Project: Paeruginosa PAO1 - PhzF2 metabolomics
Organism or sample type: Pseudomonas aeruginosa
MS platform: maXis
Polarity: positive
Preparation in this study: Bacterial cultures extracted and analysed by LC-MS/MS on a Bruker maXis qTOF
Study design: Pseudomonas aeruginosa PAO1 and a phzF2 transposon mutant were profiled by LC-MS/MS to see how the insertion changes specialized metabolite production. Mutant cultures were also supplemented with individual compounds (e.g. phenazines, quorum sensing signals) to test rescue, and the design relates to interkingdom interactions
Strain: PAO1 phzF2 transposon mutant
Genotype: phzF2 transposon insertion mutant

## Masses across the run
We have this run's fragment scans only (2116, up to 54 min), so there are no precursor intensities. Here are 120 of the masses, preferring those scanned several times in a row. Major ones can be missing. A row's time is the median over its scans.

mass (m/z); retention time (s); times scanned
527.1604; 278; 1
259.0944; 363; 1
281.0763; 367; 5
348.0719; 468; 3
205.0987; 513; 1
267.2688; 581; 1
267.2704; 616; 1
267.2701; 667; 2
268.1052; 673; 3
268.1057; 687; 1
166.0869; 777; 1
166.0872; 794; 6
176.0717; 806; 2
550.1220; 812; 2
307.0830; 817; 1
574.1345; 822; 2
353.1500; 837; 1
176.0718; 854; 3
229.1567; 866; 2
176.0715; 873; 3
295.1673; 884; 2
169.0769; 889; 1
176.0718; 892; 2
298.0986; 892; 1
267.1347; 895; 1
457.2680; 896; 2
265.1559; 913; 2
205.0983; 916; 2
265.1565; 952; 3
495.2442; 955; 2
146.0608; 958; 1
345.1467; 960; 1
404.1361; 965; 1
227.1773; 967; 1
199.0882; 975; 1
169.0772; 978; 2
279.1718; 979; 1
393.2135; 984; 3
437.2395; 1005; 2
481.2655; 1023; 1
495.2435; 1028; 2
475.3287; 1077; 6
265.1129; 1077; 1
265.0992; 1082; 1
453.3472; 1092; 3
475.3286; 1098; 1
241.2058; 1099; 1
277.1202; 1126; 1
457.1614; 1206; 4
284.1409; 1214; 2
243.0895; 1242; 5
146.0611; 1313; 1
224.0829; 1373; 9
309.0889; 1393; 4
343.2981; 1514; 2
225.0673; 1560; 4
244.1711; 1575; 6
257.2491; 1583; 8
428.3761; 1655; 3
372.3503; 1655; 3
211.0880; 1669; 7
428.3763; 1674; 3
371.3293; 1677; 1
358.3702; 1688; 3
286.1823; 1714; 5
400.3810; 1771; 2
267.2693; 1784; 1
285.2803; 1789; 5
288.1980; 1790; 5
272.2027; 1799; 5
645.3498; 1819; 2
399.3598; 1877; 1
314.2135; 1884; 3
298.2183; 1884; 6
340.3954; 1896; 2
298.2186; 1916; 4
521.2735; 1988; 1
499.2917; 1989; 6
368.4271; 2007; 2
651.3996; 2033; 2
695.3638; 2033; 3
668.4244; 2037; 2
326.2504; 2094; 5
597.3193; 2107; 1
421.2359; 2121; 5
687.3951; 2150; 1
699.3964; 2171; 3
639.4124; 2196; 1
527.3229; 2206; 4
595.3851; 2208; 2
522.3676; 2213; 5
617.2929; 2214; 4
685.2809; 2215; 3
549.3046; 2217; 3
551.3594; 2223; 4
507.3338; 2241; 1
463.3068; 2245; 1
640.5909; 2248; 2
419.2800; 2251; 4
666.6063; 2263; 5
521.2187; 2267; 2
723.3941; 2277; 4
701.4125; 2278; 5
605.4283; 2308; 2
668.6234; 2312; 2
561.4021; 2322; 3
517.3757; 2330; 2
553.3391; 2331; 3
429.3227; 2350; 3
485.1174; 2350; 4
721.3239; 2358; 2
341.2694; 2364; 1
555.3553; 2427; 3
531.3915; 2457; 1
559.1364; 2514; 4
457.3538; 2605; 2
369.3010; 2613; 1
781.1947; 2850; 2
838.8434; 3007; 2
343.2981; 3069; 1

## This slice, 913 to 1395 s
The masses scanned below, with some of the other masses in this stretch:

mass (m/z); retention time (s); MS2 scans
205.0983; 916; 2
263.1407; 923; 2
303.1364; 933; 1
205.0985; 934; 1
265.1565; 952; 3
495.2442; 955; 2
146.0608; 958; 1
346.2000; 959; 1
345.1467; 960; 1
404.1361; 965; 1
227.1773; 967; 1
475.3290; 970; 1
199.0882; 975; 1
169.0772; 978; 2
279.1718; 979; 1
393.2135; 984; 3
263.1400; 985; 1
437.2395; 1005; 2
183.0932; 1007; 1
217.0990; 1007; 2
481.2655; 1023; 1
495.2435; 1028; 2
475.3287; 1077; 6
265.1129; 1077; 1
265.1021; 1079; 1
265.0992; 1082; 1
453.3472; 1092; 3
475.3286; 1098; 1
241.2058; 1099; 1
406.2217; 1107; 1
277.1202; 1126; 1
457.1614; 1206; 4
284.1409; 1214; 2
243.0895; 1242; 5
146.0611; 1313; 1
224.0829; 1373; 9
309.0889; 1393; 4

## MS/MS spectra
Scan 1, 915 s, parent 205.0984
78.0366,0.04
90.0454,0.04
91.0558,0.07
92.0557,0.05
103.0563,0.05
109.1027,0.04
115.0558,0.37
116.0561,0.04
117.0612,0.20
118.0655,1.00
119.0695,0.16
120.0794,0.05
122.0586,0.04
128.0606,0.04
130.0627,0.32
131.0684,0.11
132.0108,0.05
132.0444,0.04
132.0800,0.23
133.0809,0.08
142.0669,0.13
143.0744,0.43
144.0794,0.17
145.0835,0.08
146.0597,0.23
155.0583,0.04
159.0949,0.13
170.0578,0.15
C11H13N2O2+; most likely C11H12N2O2 as [M+H]+. No structure assigned. Estimated probability 0.97.
Annotated peaks: 91.0558: C7H7+; 109.1027: C8H13+; 115.0558: C9H7+; 118.0655: C8H8N+; 120.0794: C8H10N+; 122.0586: C7H8NO+; 132.0800: C9H10N+; 146.0597: C9H8NO+

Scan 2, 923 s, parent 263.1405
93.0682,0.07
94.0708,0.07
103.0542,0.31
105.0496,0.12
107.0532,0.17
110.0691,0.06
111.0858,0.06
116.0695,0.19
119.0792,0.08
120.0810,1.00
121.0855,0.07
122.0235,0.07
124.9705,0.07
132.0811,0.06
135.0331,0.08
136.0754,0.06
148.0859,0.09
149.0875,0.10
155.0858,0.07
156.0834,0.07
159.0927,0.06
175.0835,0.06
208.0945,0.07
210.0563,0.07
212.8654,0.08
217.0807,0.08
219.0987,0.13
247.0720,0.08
C14H19N2O3+; most likely C14H18N2O3 as [M+H]+. No structure assigned. Estimated probability 0.93.
Annotated peaks: 103.0542: C8H7+; 116.0695: C5H10NO2+; 120.0810: C8H10N+; 122.0235: C6H4NO2+; 132.0811: C9H10N+; 136.0754: C8H10NO+; 155.0858: C12H11+; 159.0927: C10H11N2+

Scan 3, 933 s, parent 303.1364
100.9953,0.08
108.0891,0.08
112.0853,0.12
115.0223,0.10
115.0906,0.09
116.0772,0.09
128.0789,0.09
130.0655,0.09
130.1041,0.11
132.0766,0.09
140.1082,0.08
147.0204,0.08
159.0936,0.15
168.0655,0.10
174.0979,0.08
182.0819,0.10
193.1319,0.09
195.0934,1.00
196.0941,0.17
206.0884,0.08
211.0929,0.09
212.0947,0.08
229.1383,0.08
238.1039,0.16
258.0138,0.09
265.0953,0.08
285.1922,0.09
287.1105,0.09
No formula scored well. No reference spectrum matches.

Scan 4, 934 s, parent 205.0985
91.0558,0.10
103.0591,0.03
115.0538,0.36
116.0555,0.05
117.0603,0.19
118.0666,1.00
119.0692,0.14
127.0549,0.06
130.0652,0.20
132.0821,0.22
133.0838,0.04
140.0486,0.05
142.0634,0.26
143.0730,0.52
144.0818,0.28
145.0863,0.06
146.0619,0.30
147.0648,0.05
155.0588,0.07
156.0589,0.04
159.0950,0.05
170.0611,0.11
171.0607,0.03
[M+H]+ of Tryptophan (C11H12N2O2); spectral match. NC(Cc1c[nH]c2ccccc12)C(=O)O Regioisomers cannot be ruled out by MS2.
Annotated peaks: 91.0558: C7H7+; 115.0538: C9H7+; 118.0666: C8H8N+ from *c1c[nH]c2ccccc12; 127.0549: C10H7+; 130.0652: C9H8N+ indolylmethyl (quinolinium); 132.0821: C9H10N+ from *Cc1c[nH]c2ccccc12; 140.0486: C10H6N+; 144.0818: C10H10N+; 170.0611: C11H8NO+

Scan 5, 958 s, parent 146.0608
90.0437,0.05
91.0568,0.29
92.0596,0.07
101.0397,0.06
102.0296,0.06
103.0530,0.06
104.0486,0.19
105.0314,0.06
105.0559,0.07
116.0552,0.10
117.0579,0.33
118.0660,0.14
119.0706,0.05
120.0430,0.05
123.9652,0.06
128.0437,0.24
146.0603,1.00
Ion formula C9H8NO+; adduct and structure open.

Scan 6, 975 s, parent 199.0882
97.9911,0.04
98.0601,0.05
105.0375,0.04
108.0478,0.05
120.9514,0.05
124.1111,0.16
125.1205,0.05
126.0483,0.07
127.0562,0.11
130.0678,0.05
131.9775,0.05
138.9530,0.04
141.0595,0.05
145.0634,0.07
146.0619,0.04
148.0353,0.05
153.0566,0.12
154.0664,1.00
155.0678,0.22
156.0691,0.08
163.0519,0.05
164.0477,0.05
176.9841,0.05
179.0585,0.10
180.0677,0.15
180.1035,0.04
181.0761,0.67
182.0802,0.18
C12H11N2O+; most likely C12H10N2O as [M+H]+. No structure assigned. Estimated probability 0.88.
Annotated peaks: 145.0634: C10H9O+; 154.0664: C11H8N+; 181.0761: C12H9N2+

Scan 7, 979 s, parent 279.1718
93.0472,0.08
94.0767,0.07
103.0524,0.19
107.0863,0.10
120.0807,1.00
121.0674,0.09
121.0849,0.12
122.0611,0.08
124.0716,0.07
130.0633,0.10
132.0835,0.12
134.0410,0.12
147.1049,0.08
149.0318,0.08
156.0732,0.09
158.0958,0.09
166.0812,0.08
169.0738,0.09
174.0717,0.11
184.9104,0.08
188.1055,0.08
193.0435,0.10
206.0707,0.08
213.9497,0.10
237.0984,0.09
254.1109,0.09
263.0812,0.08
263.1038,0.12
C15H23N2O3+; most likely C15H22N2O3 as [M+H]+. No structure assigned. Estimated probability 0.78.
Annotated peaks: 107.0863: C8H11+; 120.0807: C8H10N+; 122.0611: C7H8NO+; 158.0958: C11H12N+; 188.1055: C12H14NO+

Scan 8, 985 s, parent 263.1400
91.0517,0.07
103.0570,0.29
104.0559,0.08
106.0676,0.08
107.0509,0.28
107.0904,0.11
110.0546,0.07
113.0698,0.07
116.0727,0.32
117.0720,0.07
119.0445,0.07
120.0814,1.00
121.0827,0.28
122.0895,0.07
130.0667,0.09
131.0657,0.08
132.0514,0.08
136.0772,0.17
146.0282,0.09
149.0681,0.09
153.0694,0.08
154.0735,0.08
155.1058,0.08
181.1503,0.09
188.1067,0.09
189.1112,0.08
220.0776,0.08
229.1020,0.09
Ion formula probably C14H19N2O3+. Much of the strong signal is not assigned to this ion.

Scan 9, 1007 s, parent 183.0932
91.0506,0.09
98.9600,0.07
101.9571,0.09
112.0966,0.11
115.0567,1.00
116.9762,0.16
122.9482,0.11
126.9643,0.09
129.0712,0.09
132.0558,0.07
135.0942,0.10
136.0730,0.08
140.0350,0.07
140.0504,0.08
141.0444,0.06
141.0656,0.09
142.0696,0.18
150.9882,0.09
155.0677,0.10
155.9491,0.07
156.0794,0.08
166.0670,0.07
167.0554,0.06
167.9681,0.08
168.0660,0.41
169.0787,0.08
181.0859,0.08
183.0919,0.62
Ion formula C12H11N2+; adduct and structure open. Much of the strong signal is not assigned to this ion.

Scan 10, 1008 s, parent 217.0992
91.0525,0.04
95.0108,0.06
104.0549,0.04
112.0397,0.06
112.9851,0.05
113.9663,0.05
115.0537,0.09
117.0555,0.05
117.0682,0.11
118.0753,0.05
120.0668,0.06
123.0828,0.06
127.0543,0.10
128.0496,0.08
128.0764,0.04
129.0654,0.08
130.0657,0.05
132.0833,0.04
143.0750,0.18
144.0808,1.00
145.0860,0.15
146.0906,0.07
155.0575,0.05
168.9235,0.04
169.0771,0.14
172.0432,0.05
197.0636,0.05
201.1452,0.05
Ion formula probably C12H13N2O2+. Estimated probability 0.72.
Annotated peaks: 112.0397: C5H6NO2+; 115.0537: C9H7+; 127.0543: C10H7+; 128.0496: C9H6N+; 129.0654: C5H9N2O2+; 130.0657: C9H8N+; 144.0808: C10H10N+; 169.0771: C11H9N2+

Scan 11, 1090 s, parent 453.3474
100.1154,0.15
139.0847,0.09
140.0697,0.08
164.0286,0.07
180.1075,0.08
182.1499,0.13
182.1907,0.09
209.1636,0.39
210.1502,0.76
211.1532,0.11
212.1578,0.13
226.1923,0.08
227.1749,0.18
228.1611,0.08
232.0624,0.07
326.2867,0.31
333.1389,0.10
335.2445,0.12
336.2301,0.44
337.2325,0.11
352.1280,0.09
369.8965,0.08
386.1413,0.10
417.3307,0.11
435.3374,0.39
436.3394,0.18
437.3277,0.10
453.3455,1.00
Ion formula C24H45N4O4+; adduct and structure open. Estimated probability 0.99. Class: Lactams.
Annotated peaks: 140.0697: C7H10NO2+; 182.1907: C12H24N+; 209.1636: C12H21N2O+; 210.1502: C12H20NO2+; 226.1923: C12H24N3O+; 227.1749: C12H23N2O2+; 228.1611: C12H22NO3+; 232.0624: C12H10NO4+; 326.2867: C23H36N+; 335.2445: C18H31N4O2+; 336.2301: C18H30N3O3+; 435.3374: C24H43N4O3+; 453.3455: precursor

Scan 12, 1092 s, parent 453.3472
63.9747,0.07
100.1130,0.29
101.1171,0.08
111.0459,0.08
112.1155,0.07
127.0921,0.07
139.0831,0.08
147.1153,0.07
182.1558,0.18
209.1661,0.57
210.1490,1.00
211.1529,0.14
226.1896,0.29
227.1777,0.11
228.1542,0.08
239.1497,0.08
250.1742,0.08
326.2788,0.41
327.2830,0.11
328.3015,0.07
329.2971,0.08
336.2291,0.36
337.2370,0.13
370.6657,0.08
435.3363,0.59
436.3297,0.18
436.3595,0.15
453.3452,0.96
Ion formula C24H45N4O4+; adduct and structure open. Estimated probability 0.99.
Annotated peaks: 100.1130: C6H14N+; 182.1558: C11H20NO+; 209.1661: C12H21N2O+; 210.1490: C12H20NO2+; 226.1896: C12H24N3O+; 239.1497: C11H19N4O2+; 250.1742: C10H24N3O4+; 326.2788: C18H36N3O2+; 328.3015: C23H38N+; 329.2971: C22H37N2+; 336.2291: C18H30N3O3+; 435.3363: C24H43N4O3+; 453.3452: precursor

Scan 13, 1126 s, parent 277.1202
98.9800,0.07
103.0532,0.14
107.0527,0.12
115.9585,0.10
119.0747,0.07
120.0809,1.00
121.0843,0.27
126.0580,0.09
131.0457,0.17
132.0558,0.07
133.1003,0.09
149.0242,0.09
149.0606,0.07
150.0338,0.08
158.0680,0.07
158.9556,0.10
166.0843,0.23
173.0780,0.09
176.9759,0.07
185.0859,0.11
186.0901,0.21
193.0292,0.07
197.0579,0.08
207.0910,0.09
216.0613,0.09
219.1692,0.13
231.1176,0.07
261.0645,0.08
Ion formula probably C14H17N2O4+. Estimated probability 0.84.
Annotated peaks: 103.0532: C8H7+; 120.0809: C8H10N+; 131.0457: C4H7N2O3+; 133.1003: C10H13+; 149.0242: C8H5O3+; 149.0606: C9H9O2+; 186.0901: C12H12NO+; 197.0579: C13H9O2+
Ranked candidates for C14H18N2O5 [M+H-H2O]+: Glutamylphenylalanine, NC(CCC(=O)NC(Cc1ccccc1)C(=O)O)C(=O)O, p=0.26; something else, p=0.74

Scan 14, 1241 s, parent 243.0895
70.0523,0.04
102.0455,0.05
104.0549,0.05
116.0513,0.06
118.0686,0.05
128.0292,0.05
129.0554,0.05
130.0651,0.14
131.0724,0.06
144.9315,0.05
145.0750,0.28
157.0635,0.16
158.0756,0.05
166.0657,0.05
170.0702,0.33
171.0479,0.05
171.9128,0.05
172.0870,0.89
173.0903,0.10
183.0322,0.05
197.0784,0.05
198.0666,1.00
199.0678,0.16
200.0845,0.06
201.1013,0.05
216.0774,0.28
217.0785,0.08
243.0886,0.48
C12H10N4O2, [M+H]+: lumichrome or an isomer (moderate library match). Cc1cc2nc3[nH]c(=O)[nH]c(=O)c3nc2cc1C.
Annotated peaks: 130.0651: C9H8N+; 145.0750: C9H9N2+; 170.0702: C10H8N3+; 172.0870: C10H10N3+; 198.0666: C11H8N3O+; 216.0774: C11H10N3O2+; 243.0886: precursor

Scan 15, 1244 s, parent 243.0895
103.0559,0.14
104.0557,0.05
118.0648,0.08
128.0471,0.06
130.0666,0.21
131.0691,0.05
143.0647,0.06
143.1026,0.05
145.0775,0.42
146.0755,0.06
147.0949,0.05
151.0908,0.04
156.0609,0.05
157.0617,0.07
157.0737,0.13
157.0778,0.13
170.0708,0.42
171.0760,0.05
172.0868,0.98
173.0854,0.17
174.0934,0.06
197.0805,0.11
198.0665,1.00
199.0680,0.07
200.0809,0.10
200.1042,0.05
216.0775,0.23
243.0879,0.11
[M+H]+ of C12H10N4O2. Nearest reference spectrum lumichrome, Cc1cc2nc3[nH]c(=O)[nH]c(=O)c3nc2cc1C; the fit is partial, so an isomer is as likely.
Annotated peaks: 118.0648: C8H8N+; 130.0666: C9H8N+; 145.0775: C9H9N2+; 157.0778: C10H9N2+; 170.0708: C10H8N3+; 172.0868: C10H10N3+; 197.0805: C11H9N4+; 198.0665: C11H8N3O+; 200.0809: C11H10N3O+; 216.0775: C11H10N3O2+; 243.0879: precursor

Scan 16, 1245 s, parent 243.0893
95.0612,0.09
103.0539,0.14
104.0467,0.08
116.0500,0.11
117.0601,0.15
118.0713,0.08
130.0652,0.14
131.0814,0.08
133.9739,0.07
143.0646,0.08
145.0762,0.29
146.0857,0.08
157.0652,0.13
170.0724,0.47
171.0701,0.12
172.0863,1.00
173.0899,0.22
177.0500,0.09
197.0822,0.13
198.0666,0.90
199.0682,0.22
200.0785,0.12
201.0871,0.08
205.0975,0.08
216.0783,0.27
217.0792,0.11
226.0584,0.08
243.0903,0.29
Formula C12H10N4O2, ion [M+H]+. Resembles lumichrome (Cc1cc2nc3[nH]c(=O)[nH]c(=O)c3nc2cc1C) but not peak for peak; possibly an isomer.
Annotated peaks: 103.0539: C8H7+; 130.0652: C9H8N+; 145.0762: C9H9N2+; 170.0724: C10H8N3+; 172.0863: C10H10N3+; 197.0822: C11H9N4+; 198.0666: C11H8N3O+; 216.0783: C11H10N3O2+; 243.0903: precursor

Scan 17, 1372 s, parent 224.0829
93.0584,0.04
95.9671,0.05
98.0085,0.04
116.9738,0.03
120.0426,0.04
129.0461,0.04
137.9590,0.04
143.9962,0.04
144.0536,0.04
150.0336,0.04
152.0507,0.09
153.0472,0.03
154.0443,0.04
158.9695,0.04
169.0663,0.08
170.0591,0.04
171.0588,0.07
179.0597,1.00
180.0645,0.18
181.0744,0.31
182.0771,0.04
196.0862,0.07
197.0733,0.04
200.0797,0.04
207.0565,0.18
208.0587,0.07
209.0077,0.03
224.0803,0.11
Best structure, with high confidence: phenazine-1-carboxamide, NC(=O)c1cccc2nc3ccccc3nc12 (C13H9N3O, [M+H]+). Estimated probability 0.90. Class: Diazanaphthalenes.
Annotated peaks: 152.0507: C11H6N+; 169.0663: C12H9O+; 179.0597: C12H7N2+; 181.0744: C12H9N2+; 196.0862: C12H10N3+; 207.0565: C13H7N2O+; 224.0803: precursor
Ranked candidates for C13H9N3O [M+H]+: phenazine-1-carboxamide, NC(=O)c1cccc2nc3ccccc3nc12, p=0.90; something else, p=0.10

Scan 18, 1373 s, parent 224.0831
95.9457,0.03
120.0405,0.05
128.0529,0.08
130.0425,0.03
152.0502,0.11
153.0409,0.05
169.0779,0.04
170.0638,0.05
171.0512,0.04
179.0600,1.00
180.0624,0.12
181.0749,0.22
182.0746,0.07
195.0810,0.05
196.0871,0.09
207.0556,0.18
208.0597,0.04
Best structure, with high confidence: phenazine-1-carboxamide, NC(=O)c1cccc2nc3ccccc3nc12 (C13H9N3O, [M+H]+). Estimated probability 0.90. Class: Diazanaphthalenes.
Annotated peaks: 152.0502: C11H6N+; 179.0600: C12H7N2+; 181.0749: C12H9N2+; 196.0871: C12H10N3+; 207.0556: C13H7N2O+
Ranked candidates for C13H9N3O [M+H]+: phenazine-1-carboxamide, NC(=O)c1cccc2nc3ccccc3nc12, p=0.90; something else, p=0.10

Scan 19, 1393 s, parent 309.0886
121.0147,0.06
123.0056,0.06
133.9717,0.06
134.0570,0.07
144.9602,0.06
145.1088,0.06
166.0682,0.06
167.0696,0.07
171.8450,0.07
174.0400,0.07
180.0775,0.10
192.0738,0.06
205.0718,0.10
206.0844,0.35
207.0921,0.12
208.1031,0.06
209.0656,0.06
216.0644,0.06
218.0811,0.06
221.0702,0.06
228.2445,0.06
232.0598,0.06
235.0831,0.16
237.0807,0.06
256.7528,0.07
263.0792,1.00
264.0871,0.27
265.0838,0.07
Ion formula probably C17H13N2O4+. Estimated probability 0.66.
Annotated peaks: 207.0921: C14H11N2+; 216.0644: C12H10NO3+; 221.0702: C14H9N2O+; 232.0598: C12H10NO4+; 263.0792: C16H11N2O2+
Ranked candidates for C17H12N2O4 [M+H]+: Flazin, O=C(O)c1cc2c([nH]c3ccccc32)c(-c2ccc(CO)o2)n1, p=0.46; something else, p=0.54

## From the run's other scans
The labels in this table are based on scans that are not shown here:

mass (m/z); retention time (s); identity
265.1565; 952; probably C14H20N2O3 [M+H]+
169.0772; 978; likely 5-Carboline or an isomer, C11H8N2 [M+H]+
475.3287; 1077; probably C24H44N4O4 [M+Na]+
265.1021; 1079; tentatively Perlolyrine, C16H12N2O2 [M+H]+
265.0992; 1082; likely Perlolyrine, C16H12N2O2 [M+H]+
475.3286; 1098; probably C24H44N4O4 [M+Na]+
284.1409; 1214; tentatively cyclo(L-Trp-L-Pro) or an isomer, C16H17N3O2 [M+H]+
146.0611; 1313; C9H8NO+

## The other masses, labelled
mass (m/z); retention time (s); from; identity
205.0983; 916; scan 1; probably C11H12N2O2 [M+H]+
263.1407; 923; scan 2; probably C14H18N2O3 [M+H]+
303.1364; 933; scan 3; unknown
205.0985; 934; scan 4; putatively Tryptophan, C11H12N2O2 [M+H]+
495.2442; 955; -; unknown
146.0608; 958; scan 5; probably C9H8NO+
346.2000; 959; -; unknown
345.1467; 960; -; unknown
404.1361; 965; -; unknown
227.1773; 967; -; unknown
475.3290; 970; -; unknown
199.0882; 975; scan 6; probably C12H10N2O [M+H]+
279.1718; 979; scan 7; probably C15H22N2O3 [M+H]+
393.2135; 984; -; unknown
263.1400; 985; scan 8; tentatively C14H19N2O3+ (the spectrum may be mixed)
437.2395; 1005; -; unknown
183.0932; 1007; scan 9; probably C12H11N2+ (the spectrum may be mixed)
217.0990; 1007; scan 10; tentatively C12H13N2O2+
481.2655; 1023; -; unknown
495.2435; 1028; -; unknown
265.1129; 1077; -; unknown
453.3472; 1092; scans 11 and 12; C24H45N4O4+
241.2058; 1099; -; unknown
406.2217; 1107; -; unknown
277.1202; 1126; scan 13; tentatively C14H17N2O4+
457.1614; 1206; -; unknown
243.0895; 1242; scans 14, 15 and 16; tentatively lumichrome or an isomer, C12H10N4O2 [M+H]+
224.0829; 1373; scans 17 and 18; phenazine-1-carboxamide, C13H9N3O [M+H]+
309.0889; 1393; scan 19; tentatively C17H13N2O4+